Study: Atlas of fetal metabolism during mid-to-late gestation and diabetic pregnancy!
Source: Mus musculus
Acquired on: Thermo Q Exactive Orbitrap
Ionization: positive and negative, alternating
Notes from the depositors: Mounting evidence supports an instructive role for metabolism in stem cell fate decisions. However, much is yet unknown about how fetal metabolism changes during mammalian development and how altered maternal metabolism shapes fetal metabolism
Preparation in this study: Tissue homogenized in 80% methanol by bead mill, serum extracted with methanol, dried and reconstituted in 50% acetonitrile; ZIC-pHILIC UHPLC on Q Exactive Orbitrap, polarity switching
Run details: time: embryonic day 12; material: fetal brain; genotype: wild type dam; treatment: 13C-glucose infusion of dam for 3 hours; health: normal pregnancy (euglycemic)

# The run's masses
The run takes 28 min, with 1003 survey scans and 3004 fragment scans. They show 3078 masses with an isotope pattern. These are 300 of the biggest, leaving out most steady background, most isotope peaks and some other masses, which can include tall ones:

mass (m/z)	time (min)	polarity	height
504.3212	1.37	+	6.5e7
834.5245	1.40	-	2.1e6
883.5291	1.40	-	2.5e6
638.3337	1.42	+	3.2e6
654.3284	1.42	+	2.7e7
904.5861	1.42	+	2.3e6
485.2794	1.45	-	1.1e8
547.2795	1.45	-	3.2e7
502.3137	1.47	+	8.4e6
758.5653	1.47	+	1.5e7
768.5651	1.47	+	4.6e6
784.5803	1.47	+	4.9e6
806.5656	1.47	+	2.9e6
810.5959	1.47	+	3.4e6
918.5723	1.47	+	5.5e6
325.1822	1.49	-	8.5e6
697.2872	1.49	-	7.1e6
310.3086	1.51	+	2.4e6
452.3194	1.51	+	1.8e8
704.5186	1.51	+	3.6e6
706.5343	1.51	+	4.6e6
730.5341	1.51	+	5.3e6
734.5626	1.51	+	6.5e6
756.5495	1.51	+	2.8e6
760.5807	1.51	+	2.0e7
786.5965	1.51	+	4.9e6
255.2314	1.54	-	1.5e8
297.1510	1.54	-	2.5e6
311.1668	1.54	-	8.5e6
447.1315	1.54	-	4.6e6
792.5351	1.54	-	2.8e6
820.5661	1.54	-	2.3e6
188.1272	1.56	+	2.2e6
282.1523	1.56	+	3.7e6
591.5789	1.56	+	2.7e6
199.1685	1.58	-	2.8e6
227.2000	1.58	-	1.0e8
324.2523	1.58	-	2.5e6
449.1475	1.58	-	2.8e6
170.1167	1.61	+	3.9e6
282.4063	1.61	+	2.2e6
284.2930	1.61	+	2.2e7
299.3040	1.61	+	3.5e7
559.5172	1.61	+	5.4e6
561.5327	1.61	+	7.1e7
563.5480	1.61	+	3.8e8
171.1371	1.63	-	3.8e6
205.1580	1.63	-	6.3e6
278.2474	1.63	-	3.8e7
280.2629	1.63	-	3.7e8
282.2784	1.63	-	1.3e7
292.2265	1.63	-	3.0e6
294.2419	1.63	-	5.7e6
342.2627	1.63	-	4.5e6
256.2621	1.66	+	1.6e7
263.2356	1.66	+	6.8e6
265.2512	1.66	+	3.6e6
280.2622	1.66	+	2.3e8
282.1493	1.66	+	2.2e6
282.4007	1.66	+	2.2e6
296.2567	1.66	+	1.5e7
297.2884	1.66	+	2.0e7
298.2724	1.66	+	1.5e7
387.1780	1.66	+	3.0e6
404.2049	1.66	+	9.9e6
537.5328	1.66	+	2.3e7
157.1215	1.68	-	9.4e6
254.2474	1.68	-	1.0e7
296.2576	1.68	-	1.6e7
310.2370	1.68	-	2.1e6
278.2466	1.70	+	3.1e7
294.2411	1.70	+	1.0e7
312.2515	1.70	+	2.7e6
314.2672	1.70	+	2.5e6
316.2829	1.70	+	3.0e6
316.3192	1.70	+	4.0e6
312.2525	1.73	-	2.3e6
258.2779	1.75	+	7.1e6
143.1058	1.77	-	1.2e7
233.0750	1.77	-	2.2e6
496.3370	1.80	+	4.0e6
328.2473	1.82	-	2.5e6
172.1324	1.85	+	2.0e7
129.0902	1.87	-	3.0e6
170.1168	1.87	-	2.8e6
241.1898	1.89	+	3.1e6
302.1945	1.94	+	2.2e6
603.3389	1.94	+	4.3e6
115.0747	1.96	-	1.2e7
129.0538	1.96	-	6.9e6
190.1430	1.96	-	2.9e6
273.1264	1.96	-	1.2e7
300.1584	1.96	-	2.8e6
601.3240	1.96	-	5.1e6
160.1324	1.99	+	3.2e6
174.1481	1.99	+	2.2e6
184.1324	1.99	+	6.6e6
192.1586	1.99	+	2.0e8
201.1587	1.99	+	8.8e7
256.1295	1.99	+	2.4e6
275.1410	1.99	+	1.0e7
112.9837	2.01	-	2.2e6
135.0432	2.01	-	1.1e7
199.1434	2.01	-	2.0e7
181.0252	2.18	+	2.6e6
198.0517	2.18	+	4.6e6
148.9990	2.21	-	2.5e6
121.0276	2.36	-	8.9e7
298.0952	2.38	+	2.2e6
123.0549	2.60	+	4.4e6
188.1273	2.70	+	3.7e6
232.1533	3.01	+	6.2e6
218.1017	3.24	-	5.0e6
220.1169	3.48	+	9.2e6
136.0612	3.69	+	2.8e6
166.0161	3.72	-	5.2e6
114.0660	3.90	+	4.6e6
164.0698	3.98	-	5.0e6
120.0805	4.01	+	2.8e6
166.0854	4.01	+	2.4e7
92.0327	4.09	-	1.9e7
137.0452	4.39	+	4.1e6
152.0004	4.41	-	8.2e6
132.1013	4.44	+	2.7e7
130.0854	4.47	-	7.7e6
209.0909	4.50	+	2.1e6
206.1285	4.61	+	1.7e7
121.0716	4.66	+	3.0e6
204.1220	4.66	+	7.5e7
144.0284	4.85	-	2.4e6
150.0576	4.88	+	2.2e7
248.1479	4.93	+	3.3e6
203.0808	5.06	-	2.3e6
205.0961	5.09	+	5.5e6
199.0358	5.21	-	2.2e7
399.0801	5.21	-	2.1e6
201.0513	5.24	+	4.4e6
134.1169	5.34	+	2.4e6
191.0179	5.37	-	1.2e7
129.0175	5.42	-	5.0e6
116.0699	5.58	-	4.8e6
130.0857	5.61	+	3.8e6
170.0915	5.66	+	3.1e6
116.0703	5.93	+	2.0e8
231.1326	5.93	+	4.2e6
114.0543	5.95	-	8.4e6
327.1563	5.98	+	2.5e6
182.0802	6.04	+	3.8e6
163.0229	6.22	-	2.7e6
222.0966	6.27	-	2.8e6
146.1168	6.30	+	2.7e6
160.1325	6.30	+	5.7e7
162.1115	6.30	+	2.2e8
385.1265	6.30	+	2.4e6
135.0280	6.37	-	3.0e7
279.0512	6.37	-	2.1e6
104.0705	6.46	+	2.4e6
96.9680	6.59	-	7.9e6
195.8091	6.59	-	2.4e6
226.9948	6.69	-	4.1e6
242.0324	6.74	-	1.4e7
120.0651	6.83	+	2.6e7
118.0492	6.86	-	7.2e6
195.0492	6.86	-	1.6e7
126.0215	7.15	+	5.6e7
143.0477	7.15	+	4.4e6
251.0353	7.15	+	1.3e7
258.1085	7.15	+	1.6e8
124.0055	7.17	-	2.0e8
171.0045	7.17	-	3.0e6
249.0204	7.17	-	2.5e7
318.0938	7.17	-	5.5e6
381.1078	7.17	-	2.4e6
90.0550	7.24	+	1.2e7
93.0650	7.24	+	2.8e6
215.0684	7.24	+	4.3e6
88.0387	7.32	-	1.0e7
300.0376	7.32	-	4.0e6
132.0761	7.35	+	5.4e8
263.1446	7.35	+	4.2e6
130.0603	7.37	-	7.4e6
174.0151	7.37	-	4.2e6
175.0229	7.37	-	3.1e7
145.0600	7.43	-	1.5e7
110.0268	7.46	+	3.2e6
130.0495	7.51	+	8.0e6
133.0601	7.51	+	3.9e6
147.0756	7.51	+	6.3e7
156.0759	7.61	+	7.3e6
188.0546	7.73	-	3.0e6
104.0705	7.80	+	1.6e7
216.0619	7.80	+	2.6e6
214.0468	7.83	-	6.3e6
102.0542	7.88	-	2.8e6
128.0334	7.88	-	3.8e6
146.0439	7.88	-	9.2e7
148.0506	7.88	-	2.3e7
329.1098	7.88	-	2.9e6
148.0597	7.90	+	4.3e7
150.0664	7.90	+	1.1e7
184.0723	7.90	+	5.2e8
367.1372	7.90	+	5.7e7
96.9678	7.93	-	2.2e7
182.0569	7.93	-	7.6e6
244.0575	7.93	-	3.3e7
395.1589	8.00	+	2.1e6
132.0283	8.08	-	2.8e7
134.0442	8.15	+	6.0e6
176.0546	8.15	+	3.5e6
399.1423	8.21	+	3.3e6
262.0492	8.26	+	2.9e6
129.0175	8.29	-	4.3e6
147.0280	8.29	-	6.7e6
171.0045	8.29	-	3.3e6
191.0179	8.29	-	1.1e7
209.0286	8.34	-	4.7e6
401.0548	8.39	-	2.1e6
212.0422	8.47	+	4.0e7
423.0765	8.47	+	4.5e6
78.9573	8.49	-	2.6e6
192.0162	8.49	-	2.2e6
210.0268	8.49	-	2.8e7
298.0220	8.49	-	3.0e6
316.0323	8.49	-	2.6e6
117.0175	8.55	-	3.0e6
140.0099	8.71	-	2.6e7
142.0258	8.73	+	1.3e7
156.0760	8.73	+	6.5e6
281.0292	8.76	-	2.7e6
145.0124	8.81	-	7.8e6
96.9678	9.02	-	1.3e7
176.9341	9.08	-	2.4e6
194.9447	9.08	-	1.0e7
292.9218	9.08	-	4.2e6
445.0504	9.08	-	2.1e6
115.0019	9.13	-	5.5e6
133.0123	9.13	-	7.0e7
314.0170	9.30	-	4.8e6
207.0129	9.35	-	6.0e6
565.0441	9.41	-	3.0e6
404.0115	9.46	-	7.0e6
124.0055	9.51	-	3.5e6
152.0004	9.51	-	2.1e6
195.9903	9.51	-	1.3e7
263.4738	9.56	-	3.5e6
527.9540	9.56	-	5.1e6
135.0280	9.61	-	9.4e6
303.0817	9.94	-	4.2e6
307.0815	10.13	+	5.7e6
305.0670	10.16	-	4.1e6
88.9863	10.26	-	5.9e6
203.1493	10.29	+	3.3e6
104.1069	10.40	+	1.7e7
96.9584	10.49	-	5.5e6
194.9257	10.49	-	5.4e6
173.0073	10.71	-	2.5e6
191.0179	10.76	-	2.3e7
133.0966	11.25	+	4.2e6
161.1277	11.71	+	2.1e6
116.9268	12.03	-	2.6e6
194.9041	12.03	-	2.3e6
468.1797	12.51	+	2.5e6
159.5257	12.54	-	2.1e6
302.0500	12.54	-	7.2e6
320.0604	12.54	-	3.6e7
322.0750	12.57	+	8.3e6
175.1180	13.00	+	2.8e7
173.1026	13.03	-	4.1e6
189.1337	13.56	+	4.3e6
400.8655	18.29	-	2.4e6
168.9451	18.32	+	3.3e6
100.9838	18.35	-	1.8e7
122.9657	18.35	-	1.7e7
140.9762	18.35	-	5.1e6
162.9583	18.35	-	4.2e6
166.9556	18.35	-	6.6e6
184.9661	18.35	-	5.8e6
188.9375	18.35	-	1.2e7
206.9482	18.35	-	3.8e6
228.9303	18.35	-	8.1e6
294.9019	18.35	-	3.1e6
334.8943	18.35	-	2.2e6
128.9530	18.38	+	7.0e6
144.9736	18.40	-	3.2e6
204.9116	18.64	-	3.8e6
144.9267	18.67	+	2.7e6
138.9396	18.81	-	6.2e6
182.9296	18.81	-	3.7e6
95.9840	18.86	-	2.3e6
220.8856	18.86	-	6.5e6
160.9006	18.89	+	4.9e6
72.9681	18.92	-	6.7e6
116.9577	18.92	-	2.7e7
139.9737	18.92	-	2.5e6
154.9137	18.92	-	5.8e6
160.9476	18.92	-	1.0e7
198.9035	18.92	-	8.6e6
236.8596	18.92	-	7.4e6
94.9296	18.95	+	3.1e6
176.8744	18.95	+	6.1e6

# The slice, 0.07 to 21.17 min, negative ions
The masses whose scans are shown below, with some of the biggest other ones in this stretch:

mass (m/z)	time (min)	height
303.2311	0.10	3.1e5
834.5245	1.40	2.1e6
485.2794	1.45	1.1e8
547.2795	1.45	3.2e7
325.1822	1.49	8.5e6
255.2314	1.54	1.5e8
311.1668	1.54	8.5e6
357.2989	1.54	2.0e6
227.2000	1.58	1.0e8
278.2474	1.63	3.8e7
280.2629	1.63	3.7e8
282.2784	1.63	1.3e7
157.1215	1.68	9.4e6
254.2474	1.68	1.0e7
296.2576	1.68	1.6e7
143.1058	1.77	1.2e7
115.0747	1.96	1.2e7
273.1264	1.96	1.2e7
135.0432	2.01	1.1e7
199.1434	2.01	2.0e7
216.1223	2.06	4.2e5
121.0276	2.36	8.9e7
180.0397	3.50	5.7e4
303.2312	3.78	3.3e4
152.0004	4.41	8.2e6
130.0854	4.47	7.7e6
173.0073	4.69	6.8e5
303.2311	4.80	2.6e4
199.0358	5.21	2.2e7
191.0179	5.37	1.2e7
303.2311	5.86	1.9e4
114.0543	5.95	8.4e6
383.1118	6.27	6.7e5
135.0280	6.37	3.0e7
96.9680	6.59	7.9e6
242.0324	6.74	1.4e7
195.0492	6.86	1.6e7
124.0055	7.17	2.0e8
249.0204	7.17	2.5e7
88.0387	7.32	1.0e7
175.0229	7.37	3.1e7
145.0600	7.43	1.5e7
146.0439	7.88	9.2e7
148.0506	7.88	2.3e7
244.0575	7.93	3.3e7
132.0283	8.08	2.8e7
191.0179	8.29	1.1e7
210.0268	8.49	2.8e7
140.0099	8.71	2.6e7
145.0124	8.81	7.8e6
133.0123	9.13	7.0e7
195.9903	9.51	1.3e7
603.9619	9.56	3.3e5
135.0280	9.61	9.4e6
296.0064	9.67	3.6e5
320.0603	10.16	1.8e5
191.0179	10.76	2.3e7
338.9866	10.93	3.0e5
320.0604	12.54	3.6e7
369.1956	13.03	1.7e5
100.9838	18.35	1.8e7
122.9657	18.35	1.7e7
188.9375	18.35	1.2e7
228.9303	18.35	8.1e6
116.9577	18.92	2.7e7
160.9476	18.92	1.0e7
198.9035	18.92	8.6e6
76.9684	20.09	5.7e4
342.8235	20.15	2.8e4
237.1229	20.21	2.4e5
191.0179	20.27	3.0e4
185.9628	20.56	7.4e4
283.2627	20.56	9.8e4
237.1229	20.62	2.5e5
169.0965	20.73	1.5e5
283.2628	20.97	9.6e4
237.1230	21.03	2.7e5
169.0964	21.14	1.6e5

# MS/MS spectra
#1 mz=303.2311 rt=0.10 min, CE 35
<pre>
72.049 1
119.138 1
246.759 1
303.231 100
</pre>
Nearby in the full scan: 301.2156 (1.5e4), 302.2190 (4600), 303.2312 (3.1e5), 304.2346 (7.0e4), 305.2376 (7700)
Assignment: Ion formula probably C20H31O2-.

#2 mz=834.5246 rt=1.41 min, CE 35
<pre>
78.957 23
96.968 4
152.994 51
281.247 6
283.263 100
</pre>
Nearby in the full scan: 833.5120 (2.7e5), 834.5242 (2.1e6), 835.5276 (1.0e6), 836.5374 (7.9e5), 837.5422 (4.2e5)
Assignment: Ion C46H77NO10P-, likely [M-H]- of C46H78NO10P; structure open. Estimated probability 0.98. Likely class: Glycerophospholipids.
Fragment ions:
  281.247 = C18H33O2-
  283.263 = C18H35O2-

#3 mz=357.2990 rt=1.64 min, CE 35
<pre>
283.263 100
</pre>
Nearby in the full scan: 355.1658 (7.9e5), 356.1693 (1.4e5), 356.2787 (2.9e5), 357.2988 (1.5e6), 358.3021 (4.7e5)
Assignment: The ion is C21H41O4-. Estimated probability 1.00.
Fragment ions:
  283.263 = C18H35O2- loss of C3H6O2

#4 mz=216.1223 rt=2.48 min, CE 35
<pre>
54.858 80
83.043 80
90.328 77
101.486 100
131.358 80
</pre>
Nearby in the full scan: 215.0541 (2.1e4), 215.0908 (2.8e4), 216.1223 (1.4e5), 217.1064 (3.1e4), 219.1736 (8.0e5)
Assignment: The ion is C10H18NO4-. A better scan would help confirm this. Some main peaks are unassigned, so the spectrum may be mixed.

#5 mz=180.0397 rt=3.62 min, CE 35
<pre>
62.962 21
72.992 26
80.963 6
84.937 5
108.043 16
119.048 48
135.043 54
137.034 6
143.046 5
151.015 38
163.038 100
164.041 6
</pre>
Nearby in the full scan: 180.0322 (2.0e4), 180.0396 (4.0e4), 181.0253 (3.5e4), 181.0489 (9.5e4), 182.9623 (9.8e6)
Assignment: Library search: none. Formula candidates: C7H6N3O3- 0.40.

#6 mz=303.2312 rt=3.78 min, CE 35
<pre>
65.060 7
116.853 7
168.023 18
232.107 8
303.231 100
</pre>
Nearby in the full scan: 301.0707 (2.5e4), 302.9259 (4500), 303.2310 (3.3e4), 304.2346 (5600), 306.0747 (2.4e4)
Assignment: Ion formula probably C20H31O2-.

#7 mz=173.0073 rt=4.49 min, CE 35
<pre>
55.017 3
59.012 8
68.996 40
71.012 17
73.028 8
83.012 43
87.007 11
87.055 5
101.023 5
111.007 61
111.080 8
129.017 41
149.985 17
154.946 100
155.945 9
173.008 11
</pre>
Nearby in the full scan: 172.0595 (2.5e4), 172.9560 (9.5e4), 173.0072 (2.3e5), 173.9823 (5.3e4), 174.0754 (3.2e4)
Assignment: Ion formula probably C6H5O6-. This ion alone may not settle the call. Some main peaks are unassigned, so the spectrum may be mixed.

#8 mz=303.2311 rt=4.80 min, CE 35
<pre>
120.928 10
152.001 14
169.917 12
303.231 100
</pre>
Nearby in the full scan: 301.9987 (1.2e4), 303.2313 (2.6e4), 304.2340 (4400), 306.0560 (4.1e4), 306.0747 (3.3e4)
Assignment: Ion formula probably C20H31O2-.

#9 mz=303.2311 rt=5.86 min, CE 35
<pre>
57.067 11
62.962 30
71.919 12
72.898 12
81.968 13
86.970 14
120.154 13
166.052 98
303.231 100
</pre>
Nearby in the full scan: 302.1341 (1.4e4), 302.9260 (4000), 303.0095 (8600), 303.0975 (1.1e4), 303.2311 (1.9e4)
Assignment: Ion formula probably C20H31O2-. Some main peaks are unassigned, so the spectrum may be mixed. The spectrum may be mixed.

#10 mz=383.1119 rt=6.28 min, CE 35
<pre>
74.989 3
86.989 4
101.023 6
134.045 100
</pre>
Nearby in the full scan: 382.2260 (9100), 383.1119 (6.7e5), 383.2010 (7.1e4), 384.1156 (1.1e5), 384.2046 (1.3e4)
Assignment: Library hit: S-adenosylhomocysteine; C14H20N6O5S; [M-H]-; Nc1ncnc2c1ncn2C1OC(CSCCC(N)C(=O)O)C(O)C1O.
Fragment ions:
  134.045 = C4H8NO4-

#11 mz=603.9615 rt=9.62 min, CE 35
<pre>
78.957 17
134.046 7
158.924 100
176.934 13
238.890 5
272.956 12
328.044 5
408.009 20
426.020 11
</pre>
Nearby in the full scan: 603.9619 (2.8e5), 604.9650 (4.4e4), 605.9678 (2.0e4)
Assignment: Likely inorganic or metal-containing ion. Estimated probability 0.80.

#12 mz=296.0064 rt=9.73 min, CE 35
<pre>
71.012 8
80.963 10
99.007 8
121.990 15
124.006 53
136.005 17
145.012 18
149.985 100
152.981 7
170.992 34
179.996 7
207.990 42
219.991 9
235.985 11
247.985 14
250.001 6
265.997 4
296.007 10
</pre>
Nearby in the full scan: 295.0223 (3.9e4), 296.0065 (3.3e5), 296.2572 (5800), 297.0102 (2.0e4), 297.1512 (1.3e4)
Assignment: The ion is C8H10NO9S-. Some main peaks are unassigned, so the spectrum may be mixed.

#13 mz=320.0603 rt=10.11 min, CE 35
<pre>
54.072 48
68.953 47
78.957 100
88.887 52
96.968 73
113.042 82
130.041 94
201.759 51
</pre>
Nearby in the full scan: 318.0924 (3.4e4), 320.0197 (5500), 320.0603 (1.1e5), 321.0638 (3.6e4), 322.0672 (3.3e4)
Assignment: Likely inorganic or metal-containing ion. Estimated probability 0.65.

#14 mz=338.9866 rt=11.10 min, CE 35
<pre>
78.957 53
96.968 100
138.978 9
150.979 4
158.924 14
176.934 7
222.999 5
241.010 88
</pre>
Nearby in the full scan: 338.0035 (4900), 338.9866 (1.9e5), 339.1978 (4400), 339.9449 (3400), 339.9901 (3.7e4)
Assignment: C6H14O12P2, seen as [M-H]-. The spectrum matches Fosfructose, O=P(O)(O)OCC1OC(O)(COP(=O)(O)O)C(O)C1O (MSI level 2). Could also be Glucose-1,6-diphosphate (O=P(O)(O)OCC1OC(OP(=O)(O)O)C(O)C(O)C1O).
Fragment ions:
  241.010 = C6H10O8P- loss of H3PO4

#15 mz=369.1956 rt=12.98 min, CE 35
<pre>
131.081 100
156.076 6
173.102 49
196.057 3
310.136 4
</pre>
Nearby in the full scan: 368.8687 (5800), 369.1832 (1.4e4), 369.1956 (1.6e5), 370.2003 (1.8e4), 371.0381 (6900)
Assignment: The ion is C12H26N8NaO4-. This ion alone may not settle the call. Estimated probability 0.98.
Fragment ions:
  156.076 = C4H11N3NaO2-
  173.102 = C4H14N4NaO2- loss of C8H12N4O2

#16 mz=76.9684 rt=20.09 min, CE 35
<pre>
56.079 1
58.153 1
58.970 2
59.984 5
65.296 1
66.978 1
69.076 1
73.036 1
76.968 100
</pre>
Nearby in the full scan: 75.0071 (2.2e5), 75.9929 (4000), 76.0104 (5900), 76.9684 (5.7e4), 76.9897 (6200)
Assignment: Likely inorganic or metal-containing ion. A better scan would help confirm this. Estimated probability 0.78.

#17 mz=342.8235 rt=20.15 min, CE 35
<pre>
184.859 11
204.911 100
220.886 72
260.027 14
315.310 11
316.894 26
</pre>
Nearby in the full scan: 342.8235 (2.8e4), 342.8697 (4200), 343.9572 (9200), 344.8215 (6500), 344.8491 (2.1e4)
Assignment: Likely inorganic or metal-containing ion. A better scan would help confirm this. Estimated probability 0.78.

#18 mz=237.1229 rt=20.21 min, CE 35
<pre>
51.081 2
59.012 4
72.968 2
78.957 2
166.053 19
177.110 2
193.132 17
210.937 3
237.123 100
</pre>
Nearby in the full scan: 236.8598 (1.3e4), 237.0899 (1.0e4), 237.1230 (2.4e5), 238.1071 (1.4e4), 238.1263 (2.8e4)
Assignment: Ion formula probably C12H17N2O3-. A better scan would help confirm this.

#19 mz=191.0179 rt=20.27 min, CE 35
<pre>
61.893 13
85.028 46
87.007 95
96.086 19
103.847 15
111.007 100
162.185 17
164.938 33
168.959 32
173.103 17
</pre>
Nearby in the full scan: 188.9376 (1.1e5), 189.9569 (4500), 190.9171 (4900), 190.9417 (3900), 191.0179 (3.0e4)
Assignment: The ion is C6H7O7-. A better scan would help confirm this. Some main peaks are unassigned, so the spectrum may be mixed.

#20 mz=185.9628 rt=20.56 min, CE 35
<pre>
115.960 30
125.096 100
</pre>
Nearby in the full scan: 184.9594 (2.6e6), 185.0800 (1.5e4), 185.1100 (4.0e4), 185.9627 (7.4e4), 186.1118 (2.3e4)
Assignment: Likely inorganic or metal-containing ion. A better scan would help confirm this. Estimated probability 0.78.

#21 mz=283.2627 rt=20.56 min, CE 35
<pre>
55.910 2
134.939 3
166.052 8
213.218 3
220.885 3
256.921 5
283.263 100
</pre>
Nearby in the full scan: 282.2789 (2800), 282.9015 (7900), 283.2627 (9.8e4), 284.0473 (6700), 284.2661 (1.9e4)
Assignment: Ion formula probably C18H35O2-.

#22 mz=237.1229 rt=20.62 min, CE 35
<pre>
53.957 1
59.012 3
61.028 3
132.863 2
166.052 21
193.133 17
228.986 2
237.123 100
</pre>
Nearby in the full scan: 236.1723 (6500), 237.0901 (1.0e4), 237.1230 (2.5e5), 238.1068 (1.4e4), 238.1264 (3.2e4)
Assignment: Ion formula probably C12H17N2O3-. A better scan would help confirm this.

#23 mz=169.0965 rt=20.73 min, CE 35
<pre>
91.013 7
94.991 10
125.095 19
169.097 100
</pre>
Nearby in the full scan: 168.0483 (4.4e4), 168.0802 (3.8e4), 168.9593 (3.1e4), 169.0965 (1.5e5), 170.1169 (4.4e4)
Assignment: Ion formula probably C8H13N2O2-. A better scan would help confirm this.

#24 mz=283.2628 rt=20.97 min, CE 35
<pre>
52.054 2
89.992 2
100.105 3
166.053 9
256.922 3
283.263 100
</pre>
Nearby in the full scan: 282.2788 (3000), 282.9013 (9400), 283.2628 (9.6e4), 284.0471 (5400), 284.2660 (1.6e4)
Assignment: The ion is C18H35O2-.

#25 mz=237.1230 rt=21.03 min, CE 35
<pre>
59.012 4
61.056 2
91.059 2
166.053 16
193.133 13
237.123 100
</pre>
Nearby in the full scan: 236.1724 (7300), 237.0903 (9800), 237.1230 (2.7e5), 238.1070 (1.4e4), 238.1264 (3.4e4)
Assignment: Ion formula probably C12H17N2O3-. A better scan would help confirm this.

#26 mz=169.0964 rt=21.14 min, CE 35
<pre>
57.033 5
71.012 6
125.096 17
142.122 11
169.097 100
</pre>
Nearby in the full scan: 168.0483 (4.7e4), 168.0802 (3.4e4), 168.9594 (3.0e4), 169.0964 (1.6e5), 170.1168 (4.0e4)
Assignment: Ion formula probably C8H13N2O2-. This spectrum alone may not be enough to confirm it.

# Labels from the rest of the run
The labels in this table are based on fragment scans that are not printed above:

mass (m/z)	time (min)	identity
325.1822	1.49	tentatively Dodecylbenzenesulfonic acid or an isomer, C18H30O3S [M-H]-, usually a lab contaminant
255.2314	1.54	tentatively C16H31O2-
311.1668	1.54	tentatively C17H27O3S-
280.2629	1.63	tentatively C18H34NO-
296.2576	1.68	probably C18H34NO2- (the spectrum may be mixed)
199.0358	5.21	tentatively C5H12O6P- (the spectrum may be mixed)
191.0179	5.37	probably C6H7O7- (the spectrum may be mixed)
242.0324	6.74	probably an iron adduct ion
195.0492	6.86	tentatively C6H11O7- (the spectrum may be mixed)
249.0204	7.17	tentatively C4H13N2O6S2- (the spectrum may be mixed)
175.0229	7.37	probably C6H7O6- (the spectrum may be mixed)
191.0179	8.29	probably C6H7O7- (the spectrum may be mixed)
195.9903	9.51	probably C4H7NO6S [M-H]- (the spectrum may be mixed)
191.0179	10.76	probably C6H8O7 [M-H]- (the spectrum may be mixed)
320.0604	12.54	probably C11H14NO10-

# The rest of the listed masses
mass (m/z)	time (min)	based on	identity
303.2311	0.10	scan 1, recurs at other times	tentatively C20H31O2- (perhaps background, or a peak's tail)
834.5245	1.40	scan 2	probably C46H78NO10P [M-H]-
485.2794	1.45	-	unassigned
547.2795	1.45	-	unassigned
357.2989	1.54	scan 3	C21H41O4-
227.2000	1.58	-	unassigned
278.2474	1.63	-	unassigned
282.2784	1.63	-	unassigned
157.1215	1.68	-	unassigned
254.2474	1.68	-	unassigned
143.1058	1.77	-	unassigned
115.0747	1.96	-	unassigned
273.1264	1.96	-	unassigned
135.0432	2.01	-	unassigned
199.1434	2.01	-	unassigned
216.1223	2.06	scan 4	probably C10H18NO4- (the spectrum may be mixed)
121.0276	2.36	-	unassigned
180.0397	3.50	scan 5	unassigned
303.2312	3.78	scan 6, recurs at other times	tentatively C20H31O2- (perhaps background, or a peak's tail)
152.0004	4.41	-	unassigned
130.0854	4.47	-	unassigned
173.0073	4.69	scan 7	tentatively C6H5O6- (the spectrum may be mixed)
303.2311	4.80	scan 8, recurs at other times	tentatively C20H31O2- (perhaps background, or a peak's tail)
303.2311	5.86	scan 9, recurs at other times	tentatively C20H31O2- (the spectrum may be mixed) (perhaps background, or a peak's tail)
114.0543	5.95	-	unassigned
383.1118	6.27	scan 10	putatively S-adenosylhomocysteine, C14H20N6O5S [M-H]-
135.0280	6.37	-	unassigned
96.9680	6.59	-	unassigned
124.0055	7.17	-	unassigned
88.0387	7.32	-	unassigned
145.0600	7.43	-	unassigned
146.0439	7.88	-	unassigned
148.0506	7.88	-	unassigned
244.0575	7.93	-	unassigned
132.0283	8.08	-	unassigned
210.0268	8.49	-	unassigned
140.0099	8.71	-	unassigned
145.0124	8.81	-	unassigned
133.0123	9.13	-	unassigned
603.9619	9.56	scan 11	probably an inorganic or metal-containing ion
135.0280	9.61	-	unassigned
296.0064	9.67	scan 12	probably C8H10NO9S- (the spectrum may be mixed)
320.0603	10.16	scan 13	probably an inorganic or metal-containing ion
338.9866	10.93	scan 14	putatively Fosfructose or an isomer, C6H14O12P2 [M-H]-
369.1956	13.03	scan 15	probably C12H26N8NaO4-
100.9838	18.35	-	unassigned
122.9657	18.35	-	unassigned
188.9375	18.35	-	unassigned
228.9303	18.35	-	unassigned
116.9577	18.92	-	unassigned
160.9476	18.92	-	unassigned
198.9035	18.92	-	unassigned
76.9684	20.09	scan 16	probably an inorganic or metal-containing ion
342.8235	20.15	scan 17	probably an inorganic or metal-containing ion
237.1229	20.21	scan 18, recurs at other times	tentatively C12H17N2O3- (perhaps background, or a peak's tail)
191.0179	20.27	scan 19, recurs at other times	probably C6H7O7- (the spectrum may be mixed) (perhaps background, or a peak's tail)
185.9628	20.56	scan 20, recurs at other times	probably an inorganic or metal-containing ion (perhaps background, or a peak's tail)
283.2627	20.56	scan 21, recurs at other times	tentatively C18H35O2- (perhaps background, or a peak's tail)
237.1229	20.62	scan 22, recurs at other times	tentatively C12H17N2O3- (perhaps background, or a peak's tail)
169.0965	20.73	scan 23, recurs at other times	tentatively C8H13N2O2- (perhaps background, or a peak's tail)
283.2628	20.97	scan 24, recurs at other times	probably C18H35O2- (perhaps background, or a peak's tail)
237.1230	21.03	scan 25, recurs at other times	tentatively C12H17N2O3- (perhaps background, or a peak's tail)
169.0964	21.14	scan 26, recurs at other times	tentatively C8H13N2O2- (perhaps background, or a peak's tail)